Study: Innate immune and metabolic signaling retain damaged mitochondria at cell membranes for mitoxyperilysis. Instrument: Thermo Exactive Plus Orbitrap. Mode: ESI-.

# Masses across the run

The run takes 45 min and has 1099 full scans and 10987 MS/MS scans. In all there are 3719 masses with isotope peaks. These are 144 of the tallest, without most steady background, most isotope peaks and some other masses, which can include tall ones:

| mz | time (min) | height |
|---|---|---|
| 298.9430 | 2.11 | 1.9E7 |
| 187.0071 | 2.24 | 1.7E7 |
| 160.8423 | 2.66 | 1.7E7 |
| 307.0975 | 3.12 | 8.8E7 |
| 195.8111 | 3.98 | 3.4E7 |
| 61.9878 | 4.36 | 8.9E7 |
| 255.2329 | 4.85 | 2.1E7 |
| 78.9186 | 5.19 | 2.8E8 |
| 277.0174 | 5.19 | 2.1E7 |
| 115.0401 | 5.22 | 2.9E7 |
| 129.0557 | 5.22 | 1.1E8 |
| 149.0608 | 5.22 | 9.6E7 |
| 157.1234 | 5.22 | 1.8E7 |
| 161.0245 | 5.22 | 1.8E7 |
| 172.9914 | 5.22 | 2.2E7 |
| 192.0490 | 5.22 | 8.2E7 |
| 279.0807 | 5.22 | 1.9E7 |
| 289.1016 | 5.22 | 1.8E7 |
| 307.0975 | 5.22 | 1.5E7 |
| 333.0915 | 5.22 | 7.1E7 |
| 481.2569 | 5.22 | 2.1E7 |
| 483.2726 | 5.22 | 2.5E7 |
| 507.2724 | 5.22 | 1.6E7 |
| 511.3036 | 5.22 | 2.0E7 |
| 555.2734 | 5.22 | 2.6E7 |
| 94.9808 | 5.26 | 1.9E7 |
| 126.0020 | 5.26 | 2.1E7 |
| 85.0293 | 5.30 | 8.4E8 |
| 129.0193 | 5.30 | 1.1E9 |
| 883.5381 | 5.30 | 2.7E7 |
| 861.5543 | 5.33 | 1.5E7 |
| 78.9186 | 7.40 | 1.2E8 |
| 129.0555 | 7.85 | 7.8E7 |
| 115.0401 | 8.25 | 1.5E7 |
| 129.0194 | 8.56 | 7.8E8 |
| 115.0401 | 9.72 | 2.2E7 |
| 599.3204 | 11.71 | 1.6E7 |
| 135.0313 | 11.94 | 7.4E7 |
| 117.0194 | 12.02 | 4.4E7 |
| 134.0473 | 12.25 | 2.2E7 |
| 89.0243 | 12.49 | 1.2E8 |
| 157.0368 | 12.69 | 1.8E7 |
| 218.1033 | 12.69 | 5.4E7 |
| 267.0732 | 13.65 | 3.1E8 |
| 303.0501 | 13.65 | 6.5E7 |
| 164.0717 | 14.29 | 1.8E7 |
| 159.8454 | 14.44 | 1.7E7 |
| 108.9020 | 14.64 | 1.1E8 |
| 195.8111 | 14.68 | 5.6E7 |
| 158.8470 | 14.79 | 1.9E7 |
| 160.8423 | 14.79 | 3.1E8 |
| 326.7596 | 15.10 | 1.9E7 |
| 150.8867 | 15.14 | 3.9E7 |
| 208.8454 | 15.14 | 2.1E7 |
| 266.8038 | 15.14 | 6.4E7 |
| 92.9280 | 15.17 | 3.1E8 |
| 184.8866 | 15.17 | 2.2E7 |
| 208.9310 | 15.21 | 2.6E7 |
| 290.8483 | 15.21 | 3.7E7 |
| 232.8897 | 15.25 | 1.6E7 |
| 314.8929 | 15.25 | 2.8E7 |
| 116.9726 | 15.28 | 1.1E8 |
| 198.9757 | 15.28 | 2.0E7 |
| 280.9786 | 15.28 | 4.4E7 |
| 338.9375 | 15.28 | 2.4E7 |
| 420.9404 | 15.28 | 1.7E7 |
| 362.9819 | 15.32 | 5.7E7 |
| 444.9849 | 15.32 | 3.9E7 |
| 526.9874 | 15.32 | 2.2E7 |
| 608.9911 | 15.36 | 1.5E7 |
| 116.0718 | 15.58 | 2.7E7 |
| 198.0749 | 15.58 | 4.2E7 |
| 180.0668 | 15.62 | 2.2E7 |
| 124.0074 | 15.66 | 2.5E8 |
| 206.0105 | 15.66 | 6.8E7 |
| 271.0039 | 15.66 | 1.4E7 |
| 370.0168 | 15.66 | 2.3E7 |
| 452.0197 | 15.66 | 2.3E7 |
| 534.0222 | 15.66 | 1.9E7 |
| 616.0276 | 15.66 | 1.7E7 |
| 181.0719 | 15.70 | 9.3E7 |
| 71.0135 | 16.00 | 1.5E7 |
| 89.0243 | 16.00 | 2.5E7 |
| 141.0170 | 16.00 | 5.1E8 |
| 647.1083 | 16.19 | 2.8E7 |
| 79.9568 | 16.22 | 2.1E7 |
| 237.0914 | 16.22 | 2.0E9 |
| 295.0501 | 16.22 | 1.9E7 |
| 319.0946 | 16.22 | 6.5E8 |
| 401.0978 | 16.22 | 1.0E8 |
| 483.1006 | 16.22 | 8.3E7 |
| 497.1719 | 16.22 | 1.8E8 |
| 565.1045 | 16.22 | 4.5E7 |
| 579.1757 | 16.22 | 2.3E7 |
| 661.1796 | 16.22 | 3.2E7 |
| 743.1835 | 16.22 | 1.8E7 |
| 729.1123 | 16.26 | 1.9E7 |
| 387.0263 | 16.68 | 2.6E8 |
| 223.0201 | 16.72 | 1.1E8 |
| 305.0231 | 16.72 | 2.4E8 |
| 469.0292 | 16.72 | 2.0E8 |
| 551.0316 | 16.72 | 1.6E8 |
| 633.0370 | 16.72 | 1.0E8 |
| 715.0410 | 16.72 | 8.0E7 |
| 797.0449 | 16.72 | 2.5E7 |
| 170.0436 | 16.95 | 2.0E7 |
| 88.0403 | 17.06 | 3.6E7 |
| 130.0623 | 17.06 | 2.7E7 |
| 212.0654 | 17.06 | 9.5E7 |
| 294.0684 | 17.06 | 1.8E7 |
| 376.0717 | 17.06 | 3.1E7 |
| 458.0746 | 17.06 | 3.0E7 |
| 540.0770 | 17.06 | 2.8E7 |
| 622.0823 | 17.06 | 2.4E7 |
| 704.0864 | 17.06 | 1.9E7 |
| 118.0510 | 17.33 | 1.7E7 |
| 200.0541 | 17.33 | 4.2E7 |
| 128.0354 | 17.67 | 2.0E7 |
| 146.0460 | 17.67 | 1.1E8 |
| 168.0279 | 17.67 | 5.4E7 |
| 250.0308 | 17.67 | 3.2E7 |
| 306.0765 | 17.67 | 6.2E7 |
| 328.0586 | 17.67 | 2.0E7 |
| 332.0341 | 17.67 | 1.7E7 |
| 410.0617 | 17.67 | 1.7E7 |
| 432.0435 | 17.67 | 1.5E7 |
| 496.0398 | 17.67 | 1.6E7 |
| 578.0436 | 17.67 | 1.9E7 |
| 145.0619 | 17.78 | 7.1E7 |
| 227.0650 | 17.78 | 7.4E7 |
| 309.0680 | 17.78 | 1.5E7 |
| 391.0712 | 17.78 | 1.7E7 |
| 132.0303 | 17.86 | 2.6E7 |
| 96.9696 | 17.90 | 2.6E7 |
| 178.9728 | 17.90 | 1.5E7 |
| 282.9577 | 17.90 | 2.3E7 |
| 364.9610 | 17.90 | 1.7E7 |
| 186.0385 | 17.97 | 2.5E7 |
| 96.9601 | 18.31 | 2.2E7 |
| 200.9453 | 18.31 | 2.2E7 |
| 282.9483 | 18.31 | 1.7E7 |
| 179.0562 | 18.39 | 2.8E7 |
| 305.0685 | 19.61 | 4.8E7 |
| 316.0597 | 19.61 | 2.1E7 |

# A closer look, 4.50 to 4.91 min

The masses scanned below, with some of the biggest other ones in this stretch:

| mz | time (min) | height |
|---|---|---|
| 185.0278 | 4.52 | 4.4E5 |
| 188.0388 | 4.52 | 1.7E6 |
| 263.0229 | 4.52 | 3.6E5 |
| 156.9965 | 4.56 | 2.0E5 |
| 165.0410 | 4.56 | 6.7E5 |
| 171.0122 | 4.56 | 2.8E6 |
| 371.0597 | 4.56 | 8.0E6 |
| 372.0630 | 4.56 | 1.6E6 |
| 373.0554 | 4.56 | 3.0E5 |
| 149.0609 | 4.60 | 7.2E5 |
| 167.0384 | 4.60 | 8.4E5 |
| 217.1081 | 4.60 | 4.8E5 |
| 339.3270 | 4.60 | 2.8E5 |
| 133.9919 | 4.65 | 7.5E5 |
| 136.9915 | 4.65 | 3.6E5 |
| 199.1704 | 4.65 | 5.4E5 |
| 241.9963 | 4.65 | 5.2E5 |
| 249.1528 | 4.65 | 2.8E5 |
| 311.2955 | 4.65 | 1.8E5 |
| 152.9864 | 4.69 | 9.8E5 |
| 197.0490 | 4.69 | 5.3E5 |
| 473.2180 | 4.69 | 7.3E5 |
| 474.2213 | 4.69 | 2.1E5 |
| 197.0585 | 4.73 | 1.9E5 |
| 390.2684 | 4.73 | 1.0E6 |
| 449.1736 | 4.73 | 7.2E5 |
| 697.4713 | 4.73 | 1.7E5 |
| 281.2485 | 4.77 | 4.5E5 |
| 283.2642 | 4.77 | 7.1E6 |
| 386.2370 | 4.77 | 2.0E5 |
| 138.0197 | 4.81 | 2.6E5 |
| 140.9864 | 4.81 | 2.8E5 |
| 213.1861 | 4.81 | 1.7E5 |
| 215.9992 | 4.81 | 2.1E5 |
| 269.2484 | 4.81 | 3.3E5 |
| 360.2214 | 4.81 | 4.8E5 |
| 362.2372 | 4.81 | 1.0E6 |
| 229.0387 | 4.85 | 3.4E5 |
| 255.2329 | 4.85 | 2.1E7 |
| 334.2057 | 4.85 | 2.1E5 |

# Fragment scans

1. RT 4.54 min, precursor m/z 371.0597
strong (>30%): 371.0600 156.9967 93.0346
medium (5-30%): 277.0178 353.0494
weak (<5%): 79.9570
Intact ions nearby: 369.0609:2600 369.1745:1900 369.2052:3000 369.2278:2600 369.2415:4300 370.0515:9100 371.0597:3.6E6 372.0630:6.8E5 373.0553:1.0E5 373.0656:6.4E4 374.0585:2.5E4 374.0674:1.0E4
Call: Tentatively 2-[hydroxy-bis(4-hydroxyphenyl)methyl]benzenesulfonic acid, O=S(=O)(O)c1ccccc1C(O)(c1ccc(O)cc1)c1ccc(O)cc1 (C19H16O6S, [M-H]-).
Chance of each structure for C19H16O6S [M-H]-: 2-[hydroxy-bis(4-hydroxyphenyl)methyl]benzenesulfonic acid, O=S(=O)(O)c1ccccc1C(O)(c1ccc(O)cc1)c1ccc(O)cc1: 0.59; other: 0.41
Assigned peaks: 93.0346: C6H5O-; 156.9967: C6H5O3S-; 277.0178: C13H9O5S-; 353.0494: C19H13O5S-; 371.0600: C19H15O6S- precursor

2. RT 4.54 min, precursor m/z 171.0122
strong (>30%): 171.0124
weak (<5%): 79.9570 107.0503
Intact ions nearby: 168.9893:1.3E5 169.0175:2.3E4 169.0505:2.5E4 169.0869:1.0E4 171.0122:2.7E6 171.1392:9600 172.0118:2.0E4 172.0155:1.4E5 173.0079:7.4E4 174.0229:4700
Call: Likely p-Toluenesulfonic acid, Cc1ccc(S(=O)(=O)O)cc1 (C7H8O3S, [M-H]-). Likely class: Benzene and substituted derivatives.
Chance of each structure for C7H8O3S [M-H]-: p-Toluenesulfonic acid, Cc1ccc(S(=O)(=O)O)cc1: 0.88; 2-Methylbenzenesulfonic acid, Cc1ccccc1S(=O)(=O)O: 0.05; other: 0.07
Assigned peaks: 107.0503: C7H7O-; 171.0124: C7H7O3S- precursor

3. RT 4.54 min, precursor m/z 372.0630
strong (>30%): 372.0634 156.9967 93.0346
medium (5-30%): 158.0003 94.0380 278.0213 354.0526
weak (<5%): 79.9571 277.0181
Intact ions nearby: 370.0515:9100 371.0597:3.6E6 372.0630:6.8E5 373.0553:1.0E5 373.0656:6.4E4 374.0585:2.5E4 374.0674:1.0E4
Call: Tentatively 2-[hydroxy-bis(4-hydroxyphenyl)methyl]benzenesulfonic acid, O=S(=O)(O)c1ccccc1C(O)(c1ccc(O)cc1)c1ccc(O)cc1 (C19H16O6S, [M-H]-). What was isolated is the M+1 isotope of that ion.

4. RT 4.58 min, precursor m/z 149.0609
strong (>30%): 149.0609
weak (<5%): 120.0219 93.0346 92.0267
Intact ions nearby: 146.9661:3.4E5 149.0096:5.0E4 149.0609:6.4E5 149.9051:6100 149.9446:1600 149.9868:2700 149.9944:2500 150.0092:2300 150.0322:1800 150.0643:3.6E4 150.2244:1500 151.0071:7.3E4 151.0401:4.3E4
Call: C9H9O2-; most likely C9H10O2 as [M-H]-. No structure assigned.
Chance of each structure for C9H10O2 [M-H]-: 4'-Hydroxypropiophenone, CCC(=O)c1ccc(O)cc1: 0.21; 2-[(Z)-1-hydroxyprop-1-enyl]phenol, CC=C(O)c1ccccc1O: 0.14; other: 0.65
Assigned peaks: 92.0267: C6H4O-•; 93.0346: C6H5O-; 120.0219: C7H4O2-•; 149.0609: C9H9O2- precursor

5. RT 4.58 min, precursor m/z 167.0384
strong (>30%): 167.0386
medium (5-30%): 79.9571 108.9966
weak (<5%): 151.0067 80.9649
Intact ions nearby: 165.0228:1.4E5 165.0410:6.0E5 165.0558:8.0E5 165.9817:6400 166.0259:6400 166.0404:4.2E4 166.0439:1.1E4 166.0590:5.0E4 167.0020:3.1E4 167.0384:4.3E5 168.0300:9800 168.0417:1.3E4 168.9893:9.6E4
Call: C5H11O4S-; most likely C5H12O4S as [M-H]-. No structure assigned.
Chance of each structure for C5H12O4S [M-H]-: 3-hydroxy-3-methylbutane-1-sulfonic acid, CC(C)(O)CCS(=O)(=O)O: 0.12; 3-hydroxy-3-methylbutane-2-sulfonic acid, CC(C(C)(C)O)S(=O)(=O)O: 0.11; 3-hydroxypentane-2-sulfonic acid, CCC(O)C(C)S(=O)(=O)O: 0.04; other: 0.73
Assigned peaks: 80.9649: HO3S-; 108.9966: C2H5O3S-; 151.0067: C4H7O4S-; 167.0386: C5H11O4S- precursor

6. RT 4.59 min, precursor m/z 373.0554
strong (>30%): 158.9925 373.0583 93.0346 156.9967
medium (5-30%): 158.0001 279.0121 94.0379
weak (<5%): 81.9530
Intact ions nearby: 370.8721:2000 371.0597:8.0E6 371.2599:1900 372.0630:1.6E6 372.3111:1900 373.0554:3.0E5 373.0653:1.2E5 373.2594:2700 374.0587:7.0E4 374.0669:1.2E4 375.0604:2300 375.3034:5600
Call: Best ion formula, uncertain: C19H15O6S-. What was isolated is the M+2 isotope of that ion.

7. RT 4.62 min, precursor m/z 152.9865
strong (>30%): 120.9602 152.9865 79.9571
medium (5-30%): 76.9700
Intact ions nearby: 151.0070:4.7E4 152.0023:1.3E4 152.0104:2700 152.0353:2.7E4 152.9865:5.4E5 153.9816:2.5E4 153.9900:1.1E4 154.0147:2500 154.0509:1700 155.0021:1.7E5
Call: [M-H]- of C3H6O5S; a weak lead is 2-methoxy-2-oxoethanesulfonic acid, COC(=O)CS(=O)(=O)O or something close to it.
Chance of each structure for C3H6O5S [M-H]-: 2-methoxy-2-oxoethanesulfonic acid, COC(=O)CS(=O)(=O)O: 0.43; other: 0.57
Assigned peaks: 76.9700: CHO2S-; 120.9602: C2HO4S-; 152.9865: C3H5O5S- precursor

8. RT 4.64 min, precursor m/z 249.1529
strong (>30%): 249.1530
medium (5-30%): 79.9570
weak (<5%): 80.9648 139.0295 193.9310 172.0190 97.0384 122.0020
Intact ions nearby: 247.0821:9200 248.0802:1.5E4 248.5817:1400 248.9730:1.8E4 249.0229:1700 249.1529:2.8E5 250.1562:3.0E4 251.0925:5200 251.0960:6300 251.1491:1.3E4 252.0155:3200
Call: C12H25O3S-; most likely C12H26O3S as [M-H]-. No structure assigned.
Chance of each structure for C12H26O3S [M-H]-: 1-dodecanesulfonic acid, CCCCCCCCCCCCS(=O)(=O)O: 0.46; 10-methylundecane-1-sulfonic acid, CC(C)CCCCCCCCCS(=O)(=O)O: 0.07; 2-ethyldecane-1-sulfonic acid, CCCCCCCCC(CC)CS(=O)(=O)O: 0.07; 2-methylundecane-1-sulfonic acid, CCCCCCCCCC(C)CS(=O)(=O)O: 0.06; 2-butyloctane-1-sulfonic acid, CCCCCCC(CCCC)CS(=O)(=O)O: 0.03; other: 0.31
Assigned peaks: 80.9648: HO3S-; 249.1530: C12H25O3S- precursor

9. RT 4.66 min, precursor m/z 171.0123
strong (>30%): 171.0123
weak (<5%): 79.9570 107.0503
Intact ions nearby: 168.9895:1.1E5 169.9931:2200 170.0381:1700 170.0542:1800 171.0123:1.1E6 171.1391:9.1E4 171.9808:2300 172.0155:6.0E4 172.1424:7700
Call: Likely p-Toluenesulfonic acid, Cc1ccc(S(=O)(=O)O)cc1 (C7H8O3S, [M-H]-). Likely class: Benzene and substituted derivatives.
Chance of each structure for C7H8O3S [M-H]-: p-Toluenesulfonic acid, Cc1ccc(S(=O)(=O)O)cc1: 0.88; 2-Methylbenzenesulfonic acid, Cc1ccccc1S(=O)(=O)O: 0.05; other: 0.07
Assigned peaks: 107.0503: C7H7O-; 171.0123: C7H7O3S- precursor

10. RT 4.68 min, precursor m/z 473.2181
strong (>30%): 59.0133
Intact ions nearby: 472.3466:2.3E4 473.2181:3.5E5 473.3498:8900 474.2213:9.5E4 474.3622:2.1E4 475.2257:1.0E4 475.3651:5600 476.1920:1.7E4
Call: Best ion formula, uncertain: C26H33O8-. A better scan would help confirm this.
Assigned peaks: 59.0133: C2H3O2-

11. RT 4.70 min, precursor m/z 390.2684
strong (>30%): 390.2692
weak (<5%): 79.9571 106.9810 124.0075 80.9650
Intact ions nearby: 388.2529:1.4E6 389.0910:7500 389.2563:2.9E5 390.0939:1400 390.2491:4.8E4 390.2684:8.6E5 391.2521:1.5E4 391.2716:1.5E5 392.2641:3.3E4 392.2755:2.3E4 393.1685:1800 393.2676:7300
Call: [M-H]- of C20H41NO4S; a weak lead is Tau-C18:0, CCCCCCCCCCCCCCCCCC(=O)NCCS(=O)(=O)O or something close to it.
Assigned peaks: 80.9650: HO3S-; 106.9810: C2H3O3S-; 124.0075: C2H6NO3S-; 390.2692: C20H40NO4S- precursor

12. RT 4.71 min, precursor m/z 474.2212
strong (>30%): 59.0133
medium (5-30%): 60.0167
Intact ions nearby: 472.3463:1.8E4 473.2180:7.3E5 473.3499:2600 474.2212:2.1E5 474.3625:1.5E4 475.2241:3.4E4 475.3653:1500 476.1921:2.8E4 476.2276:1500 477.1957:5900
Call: Best ion formula, uncertain: C26H33O8-. What was isolated is the M+1 isotope of that ion.

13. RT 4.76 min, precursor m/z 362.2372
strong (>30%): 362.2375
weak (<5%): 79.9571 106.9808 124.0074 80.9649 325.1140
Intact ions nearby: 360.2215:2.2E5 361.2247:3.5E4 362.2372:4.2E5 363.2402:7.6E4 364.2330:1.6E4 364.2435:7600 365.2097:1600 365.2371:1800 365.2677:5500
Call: [M-H]- of C18H37NO4S; probably Tau-C16:0, CCCCCCCCCCCCCCCC(=O)NCCS(=O)(=O)O or a near isomer. Likely class: Fatty Acyls.
Assigned peaks: 80.9649: HO3S-; 106.9808: C2H3O3S-; 124.0074: C2H6NO3S-; 362.2375: C18H36NO4S- precursor

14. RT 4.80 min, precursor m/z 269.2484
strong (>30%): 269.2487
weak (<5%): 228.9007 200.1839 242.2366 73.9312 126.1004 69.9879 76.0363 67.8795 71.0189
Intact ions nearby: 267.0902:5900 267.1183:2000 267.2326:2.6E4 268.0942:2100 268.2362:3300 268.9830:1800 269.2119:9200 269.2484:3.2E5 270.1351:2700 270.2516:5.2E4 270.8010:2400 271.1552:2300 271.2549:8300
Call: Best ion formula, uncertain: C17H33O2-.

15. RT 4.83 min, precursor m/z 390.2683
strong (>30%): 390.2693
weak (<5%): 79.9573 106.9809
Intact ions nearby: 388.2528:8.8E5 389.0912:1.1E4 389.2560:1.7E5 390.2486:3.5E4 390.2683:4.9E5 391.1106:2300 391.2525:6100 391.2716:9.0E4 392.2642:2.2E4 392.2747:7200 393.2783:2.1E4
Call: [M-H]- of C20H41NO4S; a weak lead is Tau-C18:0, CCCCCCCCCCCCCCCCCC(=O)NCCS(=O)(=O)O or something close to it.
Chance of each structure for C20H41NO4S [M-H]-: Tau-C18:0, CCCCCCCCCCCCCCCCCC(=O)NCCS(=O)(=O)O: 0.44; 2-[heptadecanoyl(methyl)amino]ethanesulfonic acid, CCCCCCCCCCCCCCCCC(=O)N(C)CCS(=O)(=O)O: 0.06; other: 0.50
Assigned peaks: 106.9809: C2H3O3S-; 390.2693: C20H40NO4S- precursor

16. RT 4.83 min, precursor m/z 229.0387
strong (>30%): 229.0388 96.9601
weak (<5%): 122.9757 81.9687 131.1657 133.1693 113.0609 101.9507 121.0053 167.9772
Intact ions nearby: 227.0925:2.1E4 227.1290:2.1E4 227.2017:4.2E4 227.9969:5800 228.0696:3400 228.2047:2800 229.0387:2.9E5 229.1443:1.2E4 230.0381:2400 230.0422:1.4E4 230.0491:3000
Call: Best ion formula, uncertain: C6H13O7S-.
Assigned peaks: 96.9601: HO4S-; 122.9757: C2H3O4S-; 229.0388: C6H13O7S- precursor

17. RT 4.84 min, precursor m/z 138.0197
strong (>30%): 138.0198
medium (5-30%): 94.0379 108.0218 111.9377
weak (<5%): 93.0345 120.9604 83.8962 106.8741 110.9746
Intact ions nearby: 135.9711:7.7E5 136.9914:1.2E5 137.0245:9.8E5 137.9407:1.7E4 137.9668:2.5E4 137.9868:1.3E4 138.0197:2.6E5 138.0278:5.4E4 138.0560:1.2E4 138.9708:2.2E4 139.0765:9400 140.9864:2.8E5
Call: C6H4NO3-; most likely C6H5NO3 as [M-H]-. No structure assigned.

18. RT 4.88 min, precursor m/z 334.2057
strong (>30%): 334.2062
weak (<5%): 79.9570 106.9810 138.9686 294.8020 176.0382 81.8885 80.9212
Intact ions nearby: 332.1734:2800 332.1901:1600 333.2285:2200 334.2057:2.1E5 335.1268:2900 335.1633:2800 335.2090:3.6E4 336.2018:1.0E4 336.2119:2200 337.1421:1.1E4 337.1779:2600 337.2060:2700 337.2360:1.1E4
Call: Best ion formula, uncertain: C16H32NO4S-.
Chance of each structure for C16H33NO4S [M-H]-: N-tetradecanoyl-taurine, CCCCCCCCCCCCCC(=O)NCCS(=O)(=O)O: 0.43; other: 0.57
Assigned peaks: 106.9810: C2H3O3S-; 176.0382: C6H10NO3S-; 334.2062: C16H32NO4S- precursor

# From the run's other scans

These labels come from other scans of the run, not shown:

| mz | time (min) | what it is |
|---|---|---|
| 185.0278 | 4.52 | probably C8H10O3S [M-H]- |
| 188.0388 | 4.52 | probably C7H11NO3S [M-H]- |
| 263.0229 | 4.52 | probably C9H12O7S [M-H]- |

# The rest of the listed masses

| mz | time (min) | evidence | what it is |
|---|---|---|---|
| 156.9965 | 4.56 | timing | probably an in-source fragment of the molecule that gives 371.0597 (C19H16O6S), usually a lab contaminant |
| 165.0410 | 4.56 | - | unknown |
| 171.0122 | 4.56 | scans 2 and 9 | likely p-Toluenesulfonic acid, C7H8O3S [M-H]-, usually a lab contaminant |
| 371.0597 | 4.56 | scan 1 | tentatively 2-[hydroxy-bis(4-hydroxyphenyl)methyl]benzenesulfonic acid, C19H16O6S [M-H]-, usually a lab contaminant |
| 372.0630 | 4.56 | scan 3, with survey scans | probably an isotope peak of 371.0597 |
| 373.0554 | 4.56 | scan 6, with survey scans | probably an isotope peak of 371.0597 |
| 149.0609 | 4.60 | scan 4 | probably C9H10O2 [M-H]- |
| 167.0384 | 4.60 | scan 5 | probably C5H12O4S [M-H]- |
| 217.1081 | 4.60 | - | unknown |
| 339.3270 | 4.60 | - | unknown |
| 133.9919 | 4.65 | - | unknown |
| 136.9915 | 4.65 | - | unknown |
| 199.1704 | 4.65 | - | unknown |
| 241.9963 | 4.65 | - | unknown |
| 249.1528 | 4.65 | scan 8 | probably C12H26O3S [M-H]- |
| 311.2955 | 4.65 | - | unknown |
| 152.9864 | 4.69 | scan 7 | tentatively 2-methoxy-2-oxoethanesulfonic acid or an isomer, C3H6O5S [M-H]- |
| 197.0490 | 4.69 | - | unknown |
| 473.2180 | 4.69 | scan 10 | tentatively C26H33O8- |
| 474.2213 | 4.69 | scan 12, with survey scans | probably an isotope peak of 473.2180 |
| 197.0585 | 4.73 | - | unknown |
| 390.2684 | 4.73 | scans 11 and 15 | tentatively Tau-C18:0 or an isomer, C20H41NO4S [M-H]- |
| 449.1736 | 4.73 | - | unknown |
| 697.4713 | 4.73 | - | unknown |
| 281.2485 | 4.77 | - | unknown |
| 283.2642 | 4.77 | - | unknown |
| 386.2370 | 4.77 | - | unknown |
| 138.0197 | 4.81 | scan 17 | probably C6H5NO3 [M-H]- |
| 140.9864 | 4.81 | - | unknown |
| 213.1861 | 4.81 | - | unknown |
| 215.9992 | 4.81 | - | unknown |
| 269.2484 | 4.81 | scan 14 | tentatively C17H33O2- |
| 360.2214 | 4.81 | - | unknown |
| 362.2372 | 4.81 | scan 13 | likely Tau-C16:0 or an isomer, C18H37NO4S [M-H]- |
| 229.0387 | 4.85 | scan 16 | tentatively C6H13O7S- |
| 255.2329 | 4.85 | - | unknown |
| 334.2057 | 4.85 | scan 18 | tentatively C16H32NO4S- |

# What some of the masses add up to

- At 4.56 min, 2 masses probably come from one molecule, tentatively 2-[hydroxy-bis(4-hydroxyphenyl)methyl]benzenesulfonic acid (C19H16O6S), usually a lab contaminant: 371.0597 [M-H]- and 156.9965 fragment.